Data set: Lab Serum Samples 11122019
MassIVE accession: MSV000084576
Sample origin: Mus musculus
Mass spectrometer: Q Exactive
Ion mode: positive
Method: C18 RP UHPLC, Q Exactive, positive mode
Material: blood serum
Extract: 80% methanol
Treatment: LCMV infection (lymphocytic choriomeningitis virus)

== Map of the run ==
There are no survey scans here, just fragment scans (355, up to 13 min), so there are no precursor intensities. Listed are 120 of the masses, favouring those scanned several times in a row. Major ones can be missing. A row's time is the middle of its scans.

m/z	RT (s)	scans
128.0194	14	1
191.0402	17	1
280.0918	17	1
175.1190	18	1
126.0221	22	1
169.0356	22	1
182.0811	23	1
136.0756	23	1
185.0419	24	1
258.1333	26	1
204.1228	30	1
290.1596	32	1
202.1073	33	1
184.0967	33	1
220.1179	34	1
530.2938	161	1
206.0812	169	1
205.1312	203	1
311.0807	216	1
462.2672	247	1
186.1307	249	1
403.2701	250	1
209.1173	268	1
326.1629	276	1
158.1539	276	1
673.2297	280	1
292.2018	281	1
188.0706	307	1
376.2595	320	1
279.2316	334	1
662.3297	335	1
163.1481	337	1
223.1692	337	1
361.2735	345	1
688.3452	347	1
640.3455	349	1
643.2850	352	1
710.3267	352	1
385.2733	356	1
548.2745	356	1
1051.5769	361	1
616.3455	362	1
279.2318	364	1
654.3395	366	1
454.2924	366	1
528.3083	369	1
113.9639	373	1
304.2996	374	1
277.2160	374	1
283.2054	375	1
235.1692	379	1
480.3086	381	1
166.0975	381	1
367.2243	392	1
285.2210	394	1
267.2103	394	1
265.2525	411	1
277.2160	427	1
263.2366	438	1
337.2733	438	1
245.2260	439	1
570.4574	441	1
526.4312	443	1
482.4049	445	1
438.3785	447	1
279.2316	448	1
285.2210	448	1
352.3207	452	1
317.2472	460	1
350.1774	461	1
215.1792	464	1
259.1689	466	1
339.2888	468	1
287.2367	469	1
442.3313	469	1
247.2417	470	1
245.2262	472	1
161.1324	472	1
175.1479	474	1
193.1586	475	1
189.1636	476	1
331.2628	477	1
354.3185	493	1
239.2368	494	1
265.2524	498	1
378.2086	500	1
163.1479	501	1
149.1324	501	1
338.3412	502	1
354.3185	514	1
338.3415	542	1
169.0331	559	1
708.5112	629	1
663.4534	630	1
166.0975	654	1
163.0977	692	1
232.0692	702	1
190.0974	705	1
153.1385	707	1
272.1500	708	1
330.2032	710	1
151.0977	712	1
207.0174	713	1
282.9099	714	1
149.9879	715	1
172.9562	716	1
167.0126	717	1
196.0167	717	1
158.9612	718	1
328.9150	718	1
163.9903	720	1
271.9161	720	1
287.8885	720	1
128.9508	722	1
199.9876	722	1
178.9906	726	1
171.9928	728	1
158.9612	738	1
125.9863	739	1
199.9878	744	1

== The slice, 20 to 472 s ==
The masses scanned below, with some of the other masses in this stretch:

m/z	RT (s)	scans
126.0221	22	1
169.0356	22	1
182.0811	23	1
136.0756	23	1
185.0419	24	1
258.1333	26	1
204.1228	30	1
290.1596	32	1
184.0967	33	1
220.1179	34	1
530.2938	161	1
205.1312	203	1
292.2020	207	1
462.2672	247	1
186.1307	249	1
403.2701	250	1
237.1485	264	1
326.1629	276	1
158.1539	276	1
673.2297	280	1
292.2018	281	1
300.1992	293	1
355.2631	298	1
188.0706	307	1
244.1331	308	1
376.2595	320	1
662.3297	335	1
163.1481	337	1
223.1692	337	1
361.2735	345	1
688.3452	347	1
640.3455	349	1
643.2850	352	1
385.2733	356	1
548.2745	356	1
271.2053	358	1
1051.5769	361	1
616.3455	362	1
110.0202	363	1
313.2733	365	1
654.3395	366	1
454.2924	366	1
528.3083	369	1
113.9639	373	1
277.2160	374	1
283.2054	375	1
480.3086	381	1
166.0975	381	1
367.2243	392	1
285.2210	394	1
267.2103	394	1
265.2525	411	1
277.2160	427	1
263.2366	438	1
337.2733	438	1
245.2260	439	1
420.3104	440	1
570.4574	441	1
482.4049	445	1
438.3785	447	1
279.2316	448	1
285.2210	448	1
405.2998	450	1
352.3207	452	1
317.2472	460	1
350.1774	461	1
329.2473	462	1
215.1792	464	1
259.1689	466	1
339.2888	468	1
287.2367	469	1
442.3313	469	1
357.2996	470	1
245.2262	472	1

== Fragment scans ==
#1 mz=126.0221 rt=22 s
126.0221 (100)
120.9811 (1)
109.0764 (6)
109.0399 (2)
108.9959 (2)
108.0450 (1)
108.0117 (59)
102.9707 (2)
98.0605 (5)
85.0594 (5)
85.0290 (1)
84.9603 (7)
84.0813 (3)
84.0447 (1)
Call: Best structure, with high confidence: Taurine, NCCS(=O)(=O)O (C2H7NO3S, [M+H]+). (p = 0.95). Likely class: Organic sulfonic acids and derivatives.
Possible structures for C2H7NO3S [M+H]+ (probability): 0.95 Taurine, NCCS(=O)(=O)O; 0.05 something else
Annotated peaks: m/z 108.0117 C2H6NO2S+; m/z 108.9959 C2H5O3S+; m/z 126.0221 precursor

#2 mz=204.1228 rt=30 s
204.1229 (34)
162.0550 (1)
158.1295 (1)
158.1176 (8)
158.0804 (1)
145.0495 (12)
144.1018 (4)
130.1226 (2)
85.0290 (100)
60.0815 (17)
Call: The ion is C9H18NO4+. (p = 1.00). Likely class: Carboxylic acids and derivatives.
Annotated peaks: m/z 60.0815 C3H10N+; m/z 85.0290 C4H5O2+; m/z 144.1018 C7H14NO2+; m/z 145.0495 C6H9O4+; m/z 158.1176 C8H16NO2+; m/z 204.1229 precursor

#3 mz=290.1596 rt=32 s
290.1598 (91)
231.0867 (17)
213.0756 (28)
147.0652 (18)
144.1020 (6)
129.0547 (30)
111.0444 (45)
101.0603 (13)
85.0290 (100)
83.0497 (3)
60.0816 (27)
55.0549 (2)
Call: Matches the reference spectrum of CAR 6:1;O2: C13H23NO6, ion [M+H]+. (acylcarnitine).
Annotated peaks: m/z 55.0549 C4H7+; m/z 60.0816 C3H10N+; m/z 83.0497 C5H7O+; m/z 85.0290 C4H5O2+; m/z 101.0603 C5H9O2+; m/z 111.0444 C6H7O2+; m/z 129.0547 C6H9O3+; m/z 144.1020 C7H14NO2+; m/z 213.0756 C10H13O5+; m/z 231.0867 C10H15O6+; m/z 290.1598 precursor

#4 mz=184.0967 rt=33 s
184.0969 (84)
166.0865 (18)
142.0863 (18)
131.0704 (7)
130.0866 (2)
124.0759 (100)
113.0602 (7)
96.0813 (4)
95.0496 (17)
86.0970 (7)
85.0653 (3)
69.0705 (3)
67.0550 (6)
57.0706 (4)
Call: The ion is C9H14NO3+. (p = 1.00).
Annotated peaks: m/z 67.0550 C5H7+; m/z 86.0970 C5H12N+; m/z 95.0496 C6H7O+; m/z 96.0813 C6H10N+; m/z 113.0602 C6H9O2+; m/z 124.0759 C7H10NO+; m/z 131.0704 C6H11O3+; m/z 142.0863 C7H12NO2+; m/z 166.0865 C9H12NO2+; m/z 184.0969 precursor

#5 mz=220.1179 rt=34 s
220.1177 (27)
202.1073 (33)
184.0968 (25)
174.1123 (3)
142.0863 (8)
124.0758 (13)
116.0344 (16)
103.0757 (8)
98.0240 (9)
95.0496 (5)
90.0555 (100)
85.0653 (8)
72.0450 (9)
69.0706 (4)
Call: [M+H]+ of pantothenic acid (C9H17NO5); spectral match. CC(C)(CO)C(O)C(=O)NCCC(=O)O. Belongs to Organooxygen compounds.
Annotated peaks: m/z 69.0706 C5H9+; m/z 72.0450 C3H6NO+; m/z 85.0653 C5H9O+; m/z 90.0555 C3H8NO2+; m/z 95.0496 C6H7O+; m/z 98.0240 C4H4NO2+; m/z 103.0757 C5H11O2+ (piece *C(O)C(C)(C)CO); m/z 116.0344 C4H6NO3+ (piece *C(=O)NCCC(=O)O); m/z 124.0758 C7H10NO+; m/z 142.0863 C7H12NO2+; m/z 174.1123 C8H16NO3+; m/z 184.0968 C9H14NO3+; m/z 202.1073 C9H16NO4+; m/z 220.1177 precursor

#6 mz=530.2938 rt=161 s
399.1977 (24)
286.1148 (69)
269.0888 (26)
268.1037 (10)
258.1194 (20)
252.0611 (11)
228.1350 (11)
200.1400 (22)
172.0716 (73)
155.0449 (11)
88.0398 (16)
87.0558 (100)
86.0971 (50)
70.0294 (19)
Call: C22H40N7O8+; most likely C22H39N7O8 as [M+H]+. No structure assigned. (p = 1.00). Likely class: Polypeptides.
Annotated peaks: m/z 70.0294 C3H4NO+; m/z 86.0971 C5H12N+; m/z 87.0558 C3H7N2O+; m/z 88.0398 C3H6NO2+; m/z 155.0449 C6H7N2O3+; m/z 172.0716 C6H10N3O3+; m/z 200.1400 C9H18N3O2+; m/z 228.1350 C10H18N3O3+; m/z 252.0611 C10H10N3O5+; m/z 269.0888 C10H13N4O5+; m/z 286.1148 C10H16N5O5+

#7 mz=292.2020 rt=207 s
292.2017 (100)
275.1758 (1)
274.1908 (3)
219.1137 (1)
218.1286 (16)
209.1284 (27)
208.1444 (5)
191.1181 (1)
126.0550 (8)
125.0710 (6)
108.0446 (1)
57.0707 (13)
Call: C16H26N3O2+; most likely C16H25N3O2 as [M+H]+. No structure assigned. (p = 0.99). Likely class: Organonitrogen compounds.
Annotated peaks: m/z 57.0707 C4H9+; m/z 125.0710 C6H9N2O+; m/z 126.0550 C6H8NO2+; m/z 191.1181 C11H15N2O+; m/z 208.1444 C11H18N3O+; m/z 209.1284 C11H17N2O2+; m/z 218.1286 C12H16N3O+; m/z 292.2017 precursor

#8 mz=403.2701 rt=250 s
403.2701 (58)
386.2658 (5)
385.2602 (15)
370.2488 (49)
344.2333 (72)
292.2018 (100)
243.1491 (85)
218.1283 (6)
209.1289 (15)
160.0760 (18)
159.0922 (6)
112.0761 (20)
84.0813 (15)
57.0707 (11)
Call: The ion is C22H35N4O3+. (p = 0.97).
Annotated peaks: m/z 57.0707 C4H9+; m/z 84.0813 C5H10N+; m/z 112.0761 C6H10NO+; m/z 159.0922 C10H11N2+; m/z 160.0760 C10H10NO+; m/z 209.1289 C11H17N2O2+; m/z 218.1283 C12H16N3O+; m/z 243.1491 C15H19N2O+; m/z 292.2018 C16H26N3O2+; m/z 344.2333 C20H30N3O2+; m/z 385.2602 C22H33N4O2+; m/z 403.2701 precursor

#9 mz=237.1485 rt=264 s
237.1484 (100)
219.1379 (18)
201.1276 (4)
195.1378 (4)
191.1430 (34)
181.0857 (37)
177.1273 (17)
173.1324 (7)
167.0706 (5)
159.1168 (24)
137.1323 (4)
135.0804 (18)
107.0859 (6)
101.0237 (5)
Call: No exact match. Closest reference: Terrecyclic Acid, C=C1C(=O)CC2C3CCC(C(=O)O)C12CC3(C)C ([M+H]+ 249.1485), shifted by -12.0000 (-C). Formula C14H20O3, [M+H]+. The scaffold is a hypothesis.
Annotated peaks: m/z 107.0859 C8H11+; m/z 135.0804 C9H11O+; m/z 159.1168 C12H15+; m/z 167.0706 C9H11O3+; m/z 173.1324 C13H17+; m/z 177.1273 C12H17O+; m/z 181.0857 C10H13O3+; m/z 191.1430 C13H19O+; m/z 195.1378 C12H19O2+; m/z 201.1276 C14H17O+; m/z 219.1379 C14H19O2+; m/z 237.1484 precursor

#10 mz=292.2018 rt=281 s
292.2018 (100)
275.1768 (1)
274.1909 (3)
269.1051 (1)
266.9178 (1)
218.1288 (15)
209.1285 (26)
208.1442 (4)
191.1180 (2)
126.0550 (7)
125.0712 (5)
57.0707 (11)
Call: C16H26N3O2+; most likely C16H25N3O2 as [M+H]+. No structure assigned. (p = 0.99). Likely class: Organonitrogen compounds.
Annotated peaks: m/z 57.0707 C4H9+; m/z 125.0712 C6H9N2O+; m/z 126.0550 C6H8NO2+; m/z 191.1180 C11H15N2O+; m/z 208.1442 C11H18N3O+; m/z 209.1285 C11H17N2O2+; m/z 218.1288 C12H16N3O+; m/z 274.1909 C16H24N3O+; m/z 292.2018 precursor

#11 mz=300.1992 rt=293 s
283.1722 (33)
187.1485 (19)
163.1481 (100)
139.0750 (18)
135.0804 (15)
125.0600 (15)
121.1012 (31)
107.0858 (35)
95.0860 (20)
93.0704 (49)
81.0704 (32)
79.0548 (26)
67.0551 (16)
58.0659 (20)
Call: The ion is C16H30NO2S+. (p = 0.93).
Annotated peaks: m/z 58.0659 C3H8N+; m/z 67.0551 C5H7+; m/z 79.0548 C6H7+; m/z 81.0704 C6H9+; m/z 93.0704 C7H9+; m/z 95.0860 C7H11+; m/z 107.0858 C8H11+; m/z 121.1012 C9H13+; m/z 125.0600 C7H9O2+; m/z 135.0804 C9H11O+; m/z 139.0750 C8H11O2+; m/z 163.1481 C12H19+; m/z 187.1485 C14H19+; m/z 283.1722 C16H27O2S+

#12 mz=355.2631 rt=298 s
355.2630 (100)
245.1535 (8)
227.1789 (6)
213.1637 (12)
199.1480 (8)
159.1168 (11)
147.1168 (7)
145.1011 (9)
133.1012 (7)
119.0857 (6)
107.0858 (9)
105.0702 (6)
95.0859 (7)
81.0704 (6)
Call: The ion is C24H35O2+. (p = 1.00). Likely class: Steroids and steroid derivatives.
Annotated peaks: m/z 81.0704 C6H9+; m/z 95.0859 C7H11+; m/z 105.0702 C8H9+; m/z 107.0858 C8H11+; m/z 119.0857 C9H11+; m/z 133.1012 C10H13+; m/z 145.1011 C11H13+; m/z 147.1168 C11H15+; m/z 159.1168 C12H15+; m/z 199.1480 C15H19+; m/z 213.1637 C16H21+; m/z 227.1789 C17H23+; m/z 245.1535 C16H21O2+; m/z 355.2630 precursor

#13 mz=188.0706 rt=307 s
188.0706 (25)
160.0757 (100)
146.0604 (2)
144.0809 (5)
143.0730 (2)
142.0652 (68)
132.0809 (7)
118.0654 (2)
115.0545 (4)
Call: The ion is C11H10NO2+. (p = 1.00).
Annotated peaks: m/z 132.0809 C9H10N+; m/z 142.0652 C10H8N+; m/z 144.0809 C10H10N+; m/z 160.0757 C10H10NO+; m/z 188.0706 precursor

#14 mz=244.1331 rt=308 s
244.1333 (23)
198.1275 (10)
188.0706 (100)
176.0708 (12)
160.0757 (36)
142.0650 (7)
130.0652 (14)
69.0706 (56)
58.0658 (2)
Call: C15H18NO2+; most likely C15H17NO2 as [M+H]+. No structure assigned. (p = 0.99). Likely class: Indoles and derivatives.
Possible structures for C15H17NO2 [M+H]+ (probability): 0.10 Monaprenylindole A, CC(C)=CCc1ccc2c(CC(=O)O)c[nH]c2c1; 0.06 CC(C)=CCOC(=O)Cc1c[nH]c2ccccc12 (in silico); 0.84 something else
Annotated peaks: m/z 69.0706 C5H9+; m/z 130.0652 C9H8N+; m/z 142.0650 C10H8N+; m/z 160.0757 C10H10NO+; m/z 176.0708 C10H10NO2+; m/z 188.0706 C11H10NO2+; m/z 198.1275 C14H16N+; m/z 244.1333 precursor

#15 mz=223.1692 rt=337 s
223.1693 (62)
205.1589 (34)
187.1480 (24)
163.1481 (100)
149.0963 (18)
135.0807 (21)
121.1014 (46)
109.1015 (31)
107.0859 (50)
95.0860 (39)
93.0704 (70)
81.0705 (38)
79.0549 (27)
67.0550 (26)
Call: The ion is C14H23O2+. (p = 1.00).
Annotated peaks: m/z 67.0550 C5H7+; m/z 79.0549 C6H7+; m/z 81.0705 C6H9+; m/z 93.0704 C7H9+; m/z 95.0860 C7H11+; m/z 107.0859 C8H11+; m/z 109.1015 C8H13+; m/z 121.1014 C9H13+; m/z 135.0807 C9H11O+; m/z 149.0963 C10H13O+; m/z 163.1481 C12H19+; m/z 187.1480 C14H19+; m/z 205.1589 C14H21O+; m/z 223.1693 precursor

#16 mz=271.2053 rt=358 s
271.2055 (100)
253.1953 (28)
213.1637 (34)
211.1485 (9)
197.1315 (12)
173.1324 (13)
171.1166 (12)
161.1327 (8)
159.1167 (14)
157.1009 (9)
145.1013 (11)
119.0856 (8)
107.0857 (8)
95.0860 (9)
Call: The ion is C19H27O+. (p = 1.00). Likely class: Steroids and steroid derivatives.
Annotated peaks: m/z 95.0860 C7H11+; m/z 107.0857 C8H11+; m/z 119.0856 C9H11+; m/z 145.1013 C11H13+; m/z 157.1009 C12H13+; m/z 159.1167 C12H15+; m/z 161.1327 C12H17+; m/z 171.1166 C13H15+; m/z 173.1324 C13H17+; m/z 211.1485 C16H19+; m/z 213.1637 C16H21+; m/z 253.1953 C19H25+; m/z 271.2055 precursor

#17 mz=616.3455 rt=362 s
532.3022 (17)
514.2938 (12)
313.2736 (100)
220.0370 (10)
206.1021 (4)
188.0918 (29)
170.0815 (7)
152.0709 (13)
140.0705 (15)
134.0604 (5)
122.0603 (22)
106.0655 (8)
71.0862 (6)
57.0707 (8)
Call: C27H55NO12P+; most likely C27H54NO12P as [M+H]+. No structure assigned. (p = 0.95). Likely class: Glycerophospholipids.
Possible structures for C27H54NO12P [M+H]+ (probability): 0.24 CCCCCCCCCCCCCCCC(=O)OCC(O)COP(=O)(O)OCCNCC1(O)OCC(O)C(O)C1O; 0.09 CCCCCCCCCCCCCCCC(=O)OC(CO)COP(=O)(O)OCCNCC1(O)OCC(O)C(O)C1O; 0.67 something else
Annotated peaks: m/z 57.0707 C4H9+; m/z 71.0862 C5H11+; m/z 106.0655 C7H8N+; m/z 122.0603 C7H8NO+; m/z 134.0604 C8H8NO+; m/z 140.0705 C7H10NO2+; m/z 152.0709 C8H10NO2+; m/z 170.0815 C8H12NO3+; m/z 188.0918 C8H14NO4+; m/z 206.1021 C8H16NO5+; m/z 220.0370 C7H11NO5P+; m/z 313.2736 C19H37O3+; m/z 514.2938 C26H45NO7P+

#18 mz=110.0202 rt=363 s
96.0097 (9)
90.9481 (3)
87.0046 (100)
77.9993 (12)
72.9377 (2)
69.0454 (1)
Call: Likely inorganic or metal-containing ion. This scan alone may not settle the call. (p = 0.90)

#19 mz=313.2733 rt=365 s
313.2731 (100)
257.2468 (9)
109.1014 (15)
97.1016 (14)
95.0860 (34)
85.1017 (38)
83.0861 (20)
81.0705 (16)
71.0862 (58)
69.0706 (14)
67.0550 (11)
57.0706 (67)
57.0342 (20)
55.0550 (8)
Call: The ion is C19H37O3+. (p = 1.00). Likely class: Glycerolipids. Possibly formed in the source.
Annotated peaks: m/z 55.0550 C4H7+; m/z 57.0342 C3H5O+; m/z 57.0706 C4H9+; m/z 67.0550 C5H7+; m/z 69.0706 C5H9+; m/z 71.0862 C5H11+; m/z 81.0705 C6H9+; m/z 83.0861 C6H11+; m/z 85.1017 C6H13+; m/z 95.0860 C7H11+; m/z 97.1016 C7H13+; m/z 109.1014 C8H13+; m/z 313.2731 precursor

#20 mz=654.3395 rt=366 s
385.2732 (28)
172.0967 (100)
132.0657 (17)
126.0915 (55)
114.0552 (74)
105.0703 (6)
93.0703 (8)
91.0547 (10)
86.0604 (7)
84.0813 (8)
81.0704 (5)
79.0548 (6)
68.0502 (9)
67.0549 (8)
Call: By mass alone: 172.0967 C8H14NO3+, 132.0657 C5H10NO3+, 126.0915 C7H12NO+, 114.0552 C5H8NO2+, 105.0703 C8H9+, 93.0703 C7H9+, 91.0547 C7H7+, 86.0604 C4H8NO+, 84.0813 C5H10N+, 81.0704 C6H9+, 79.0548 C6H7+. Formula: undetermined. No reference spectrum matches.

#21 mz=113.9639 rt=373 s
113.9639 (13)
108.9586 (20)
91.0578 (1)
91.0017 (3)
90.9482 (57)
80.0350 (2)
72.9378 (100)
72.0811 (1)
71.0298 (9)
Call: Probably not a sample metabolite as such: iron adduct ion, FeC2H4NO+. (p = 0.97)

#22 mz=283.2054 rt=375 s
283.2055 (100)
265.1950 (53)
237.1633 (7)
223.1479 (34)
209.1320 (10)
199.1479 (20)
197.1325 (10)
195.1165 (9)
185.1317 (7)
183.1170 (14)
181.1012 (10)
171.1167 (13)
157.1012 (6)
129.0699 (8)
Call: The ion is C20H27O+. (p = 1.00).
Annotated peaks: m/z 129.0699 C10H9+; m/z 157.1012 C12H13+; m/z 171.1167 C13H15+; m/z 181.1012 C14H13+; m/z 183.1170 C14H15+; m/z 195.1165 C15H15+; m/z 197.1325 C15H17+; m/z 199.1479 C15H19+; m/z 209.1320 C16H17+; m/z 223.1479 C17H19+; m/z 237.1633 C18H21+; m/z 265.1950 C20H25+; m/z 283.2055 precursor

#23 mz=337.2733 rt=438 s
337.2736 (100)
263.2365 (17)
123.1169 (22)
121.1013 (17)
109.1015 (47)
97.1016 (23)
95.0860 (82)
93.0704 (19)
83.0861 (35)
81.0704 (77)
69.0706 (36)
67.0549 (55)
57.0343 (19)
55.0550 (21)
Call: The ion is C21H37O3+. (p = 1.00).
Annotated peaks: m/z 55.0550 C4H7+; m/z 57.0343 C3H5O+; m/z 67.0549 C5H7+; m/z 69.0706 C5H9+; m/z 81.0704 C6H9+; m/z 83.0861 C6H11+; m/z 93.0704 C7H9+; m/z 95.0860 C7H11+; m/z 97.1016 C7H13+; m/z 109.1015 C8H13+; m/z 121.1013 C9H13+; m/z 123.1169 C9H15+; m/z 263.2365 C18H31O+; m/z 337.2736 precursor

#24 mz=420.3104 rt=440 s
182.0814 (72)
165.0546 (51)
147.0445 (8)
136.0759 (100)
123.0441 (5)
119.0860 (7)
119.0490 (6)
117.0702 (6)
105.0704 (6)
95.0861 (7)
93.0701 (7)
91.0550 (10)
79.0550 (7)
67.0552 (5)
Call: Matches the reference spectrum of Tyr-C16:0. Formula C25H41NO4, ion [M+H]+, structure C(CCCC)CCCCCCCCCCC(=O)NC(Cc1ccc(O)cc1)C(=O)O. Chain isomers are possible. (Organic acids and derivatives / Carboxylic acids and derivatives).
Annotated peaks: m/z 67.0552 C5H7+; m/z 91.0550 C7H7+; m/z 95.0861 C7H11+; m/z 119.0490 C8H7O+; m/z 123.0441 C7H7O2+; m/z 136.0759 C8H10NO+; m/z 147.0445 C9H7O2+; m/z 165.0546 C9H9O3+; m/z 182.0814 C9H12NO3+

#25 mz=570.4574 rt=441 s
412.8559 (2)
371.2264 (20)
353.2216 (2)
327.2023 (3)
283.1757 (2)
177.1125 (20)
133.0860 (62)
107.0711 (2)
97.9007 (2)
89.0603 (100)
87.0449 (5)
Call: C29H64NO9+; most likely C29H60O9 as [M+NH4]+. No structure assigned. (p = 0.96). Likely class: Organooxygen compounds.
Possible structures for C29H60O9 [M+NH4]+ (probability): 0.26 CCCCCCCCCCCC(C)OCCOCCOCCOCCOCCOCCOCCOCCO; 0.14 CCCCCCCCCCCCCOCCOCCOCCOCCOCCOCCOCCOCCO; 0.04 CCCCCCCCCCC(CC)OCCOCCOCCOCCOCCOCCOCCOCCO (in silico); 0.03 CCCCCCC(CCCCCC)OCCOCCOCCOCCOCCOCCOCCOCCO (in silico); 0.53 something else
Annotated peaks: m/z 87.0449 C4H7O2+; m/z 89.0603 C4H9O2+; m/z 133.0860 C6H13O3+; m/z 177.1125 C8H17O4+

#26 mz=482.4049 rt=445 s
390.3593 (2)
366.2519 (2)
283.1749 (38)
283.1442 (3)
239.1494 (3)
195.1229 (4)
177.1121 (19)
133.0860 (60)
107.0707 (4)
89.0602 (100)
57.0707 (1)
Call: C25H56NO7+; most likely C25H52O7 as [M+NH4]+. No structure assigned. (p = 0.93). Likely class: Organooxygen compounds.
Possible structures for C25H52O7 [M+NH4]+ (probability): 0.28 CCCCCCCCCCCCCOCCOCCOCCOCCOCCOCCO; 0.06 CCCCCCCCCCCC(C)OCCOCCOCCOCCOCCOCCO (in silico); 0.66 something else
Annotated peaks: m/z 195.1229 C8H19O5+; m/z 283.1749 C12H27O7+

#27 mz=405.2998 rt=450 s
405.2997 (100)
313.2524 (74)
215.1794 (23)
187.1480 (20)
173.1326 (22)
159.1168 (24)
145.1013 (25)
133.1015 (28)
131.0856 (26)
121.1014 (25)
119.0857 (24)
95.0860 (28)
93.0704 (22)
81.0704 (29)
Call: The ion is C25H41O4+. (p = 1.00). Likely class: Glycerolipids.
Annotated peaks: m/z 81.0704 C6H9+; m/z 93.0704 C7H9+; m/z 95.0860 C7H11+; m/z 119.0857 C9H11+; m/z 121.1014 C9H13+; m/z 131.0856 C10H11+; m/z 133.1015 C10H13+; m/z 145.1013 C11H13+; m/z 159.1168 C12H15+; m/z 173.1326 C13H17+; m/z 187.1480 C14H19+; m/z 215.1794 C16H23+; m/z 313.2524 C22H33O+; m/z 405.2997 precursor

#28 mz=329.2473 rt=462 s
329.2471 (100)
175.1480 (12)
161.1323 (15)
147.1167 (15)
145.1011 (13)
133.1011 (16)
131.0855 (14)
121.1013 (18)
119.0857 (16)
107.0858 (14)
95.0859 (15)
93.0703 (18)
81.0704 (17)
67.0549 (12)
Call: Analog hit: FA 20:4;O | [M+H-H2O]+ | delta +26.0157 | +C2H2. Ion formula C22H33O2+. Probably C2H2 more (two carbons and a double bond); the site is not known. The link is tentative.
Annotated peaks: m/z 67.0549 C5H7+; m/z 81.0704 C6H9+; m/z 93.0703 C7H9+; m/z 95.0859 C7H11+; m/z 107.0858 C8H11+; m/z 119.0857 C9H11+; m/z 121.1013 C9H13+; m/z 131.0855 C10H11+; m/z 133.1011 C10H13+; m/z 145.1011 C11H13+; m/z 147.1167 C11H15+; m/z 161.1323 C12H17+; m/z 175.1480 C13H19+; m/z 329.2471 precursor

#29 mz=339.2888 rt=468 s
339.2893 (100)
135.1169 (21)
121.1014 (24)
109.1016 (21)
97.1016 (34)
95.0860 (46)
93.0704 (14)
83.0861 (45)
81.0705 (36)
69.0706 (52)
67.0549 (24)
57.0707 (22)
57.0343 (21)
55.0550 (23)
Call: The ion is C21H39O3+. (p = 1.00). Likely class: Glycerolipids.
Annotated peaks: m/z 55.0550 C4H7+; m/z 57.0343 C3H5O+; m/z 57.0707 C4H9+; m/z 67.0549 C5H7+; m/z 69.0706 C5H9+; m/z 81.0705 C6H9+; m/z 83.0861 C6H11+; m/z 93.0704 C7H9+; m/z 95.0860 C7H11+; m/z 97.1016 C7H13+; m/z 109.1016 C8H13+; m/z 121.1014 C9H13+; m/z 135.1169 C10H15+; m/z 339.2893 precursor

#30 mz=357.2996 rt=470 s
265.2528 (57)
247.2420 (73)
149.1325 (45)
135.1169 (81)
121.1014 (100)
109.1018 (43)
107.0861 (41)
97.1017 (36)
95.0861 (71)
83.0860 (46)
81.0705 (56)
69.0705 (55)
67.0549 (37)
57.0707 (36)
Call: Tentatively the lipid MG 18:1 (C21H40O4, [M+H]+). (p = 0.51).
Annotated peaks: m/z 57.0707 C4H9+; m/z 67.0549 C5H7+; m/z 69.0705 C5H9+; m/z 81.0705 C6H9+; m/z 83.0860 C6H11+; m/z 95.0861 C7H11+; m/z 97.1017 C7H13+; m/z 107.0861 C8H11+; m/z 109.1018 C8H13+; m/z 121.1014 C9H13+; m/z 135.1169 C10H15+; m/z 149.1325 C11H17+; m/z 247.2420 C18H31+; m/z 265.2528 C18H33O+

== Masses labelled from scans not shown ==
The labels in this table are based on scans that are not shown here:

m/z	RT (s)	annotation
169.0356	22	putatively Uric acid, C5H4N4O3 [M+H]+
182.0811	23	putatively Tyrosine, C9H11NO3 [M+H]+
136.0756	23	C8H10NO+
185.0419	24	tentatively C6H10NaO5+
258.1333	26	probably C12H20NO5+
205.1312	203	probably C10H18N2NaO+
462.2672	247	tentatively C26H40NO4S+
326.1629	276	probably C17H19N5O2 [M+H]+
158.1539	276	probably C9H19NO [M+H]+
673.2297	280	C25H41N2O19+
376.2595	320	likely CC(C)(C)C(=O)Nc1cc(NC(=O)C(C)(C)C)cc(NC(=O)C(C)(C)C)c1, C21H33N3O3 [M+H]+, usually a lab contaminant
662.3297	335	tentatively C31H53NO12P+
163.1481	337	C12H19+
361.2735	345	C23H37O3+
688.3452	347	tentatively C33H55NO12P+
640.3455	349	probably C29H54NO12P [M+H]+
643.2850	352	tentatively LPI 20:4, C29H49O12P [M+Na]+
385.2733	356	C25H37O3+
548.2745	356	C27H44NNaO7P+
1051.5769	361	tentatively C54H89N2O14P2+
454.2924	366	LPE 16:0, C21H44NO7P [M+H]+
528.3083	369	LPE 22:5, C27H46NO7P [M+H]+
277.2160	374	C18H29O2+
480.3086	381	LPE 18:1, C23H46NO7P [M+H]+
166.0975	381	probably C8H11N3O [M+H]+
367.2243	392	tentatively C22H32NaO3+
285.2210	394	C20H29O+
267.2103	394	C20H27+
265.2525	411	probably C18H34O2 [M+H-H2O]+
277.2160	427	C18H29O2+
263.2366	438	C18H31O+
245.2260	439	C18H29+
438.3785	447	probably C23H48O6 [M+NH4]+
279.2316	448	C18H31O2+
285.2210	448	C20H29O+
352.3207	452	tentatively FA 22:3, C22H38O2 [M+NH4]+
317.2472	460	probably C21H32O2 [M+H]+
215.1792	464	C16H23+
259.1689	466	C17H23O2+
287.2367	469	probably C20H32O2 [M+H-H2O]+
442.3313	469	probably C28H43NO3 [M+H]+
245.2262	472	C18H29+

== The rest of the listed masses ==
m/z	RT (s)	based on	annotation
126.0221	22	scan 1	Taurine, C2H7NO3S [M+H]+
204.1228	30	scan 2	C9H18NO4+
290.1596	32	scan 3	putatively CAR 6:1;O2, C13H23NO6 [M+H]+
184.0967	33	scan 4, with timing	probably [M+H-2H2O]+ of the molecule that gives 220.1179 (putatively pantothenic acid)
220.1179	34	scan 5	putatively pantothenic acid, C9H17NO5 [M+H]+
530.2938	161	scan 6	probably C22H39N7O8 [M+H]+
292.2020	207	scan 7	probably C16H25N3O2 [M+H]+
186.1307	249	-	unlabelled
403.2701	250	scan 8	C22H35N4O3+
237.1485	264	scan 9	probably C14H20O3 [M+H]+
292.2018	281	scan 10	probably C16H25N3O2 [M+H]+
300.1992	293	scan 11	C16H30NO2S+
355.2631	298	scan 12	C24H35O2+
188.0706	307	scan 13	C11H10NO2+
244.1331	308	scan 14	probably C15H17NO2 [M+H]+
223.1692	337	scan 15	C14H23O2+
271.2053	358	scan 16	C19H27O+
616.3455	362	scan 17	probably C27H54NO12P [M+H]+
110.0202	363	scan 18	probably an inorganic or metal-containing ion
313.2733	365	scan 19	C19H37O3+
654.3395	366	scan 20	unlabelled
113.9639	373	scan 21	probably an iron adduct ion
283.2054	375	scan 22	C20H27O+
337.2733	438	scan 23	C21H37O3+
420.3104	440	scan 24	putatively Tyr-C16:0 or an isomer, C25H41NO4 [M+H]+
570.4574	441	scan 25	probably C29H60O9 [M+NH4]+
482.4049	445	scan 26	probably C25H52O7 [M+NH4]+
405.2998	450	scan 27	C25H41O4+
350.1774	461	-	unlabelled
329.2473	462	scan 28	C22H33O2+
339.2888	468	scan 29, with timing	probably [M+H-H2O]+ of the molecule that gives 357.2996 (tentatively MG 18:1)
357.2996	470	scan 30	tentatively MG 18:1, C21H40O4 [M+H]+

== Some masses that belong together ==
- At 34 s, 2 masses probably come from one molecule, putatively pantothenic acid (C9H17NO5): 220.1179 [M+H]+ and 184.0967 [M+H-2H2O]+.
- At 470 s, 2 masses probably come from one molecule, tentatively MG 18:1 (C21H40O4): 357.2996 [M+H]+ and 339.2888 [M+H-H2O]+.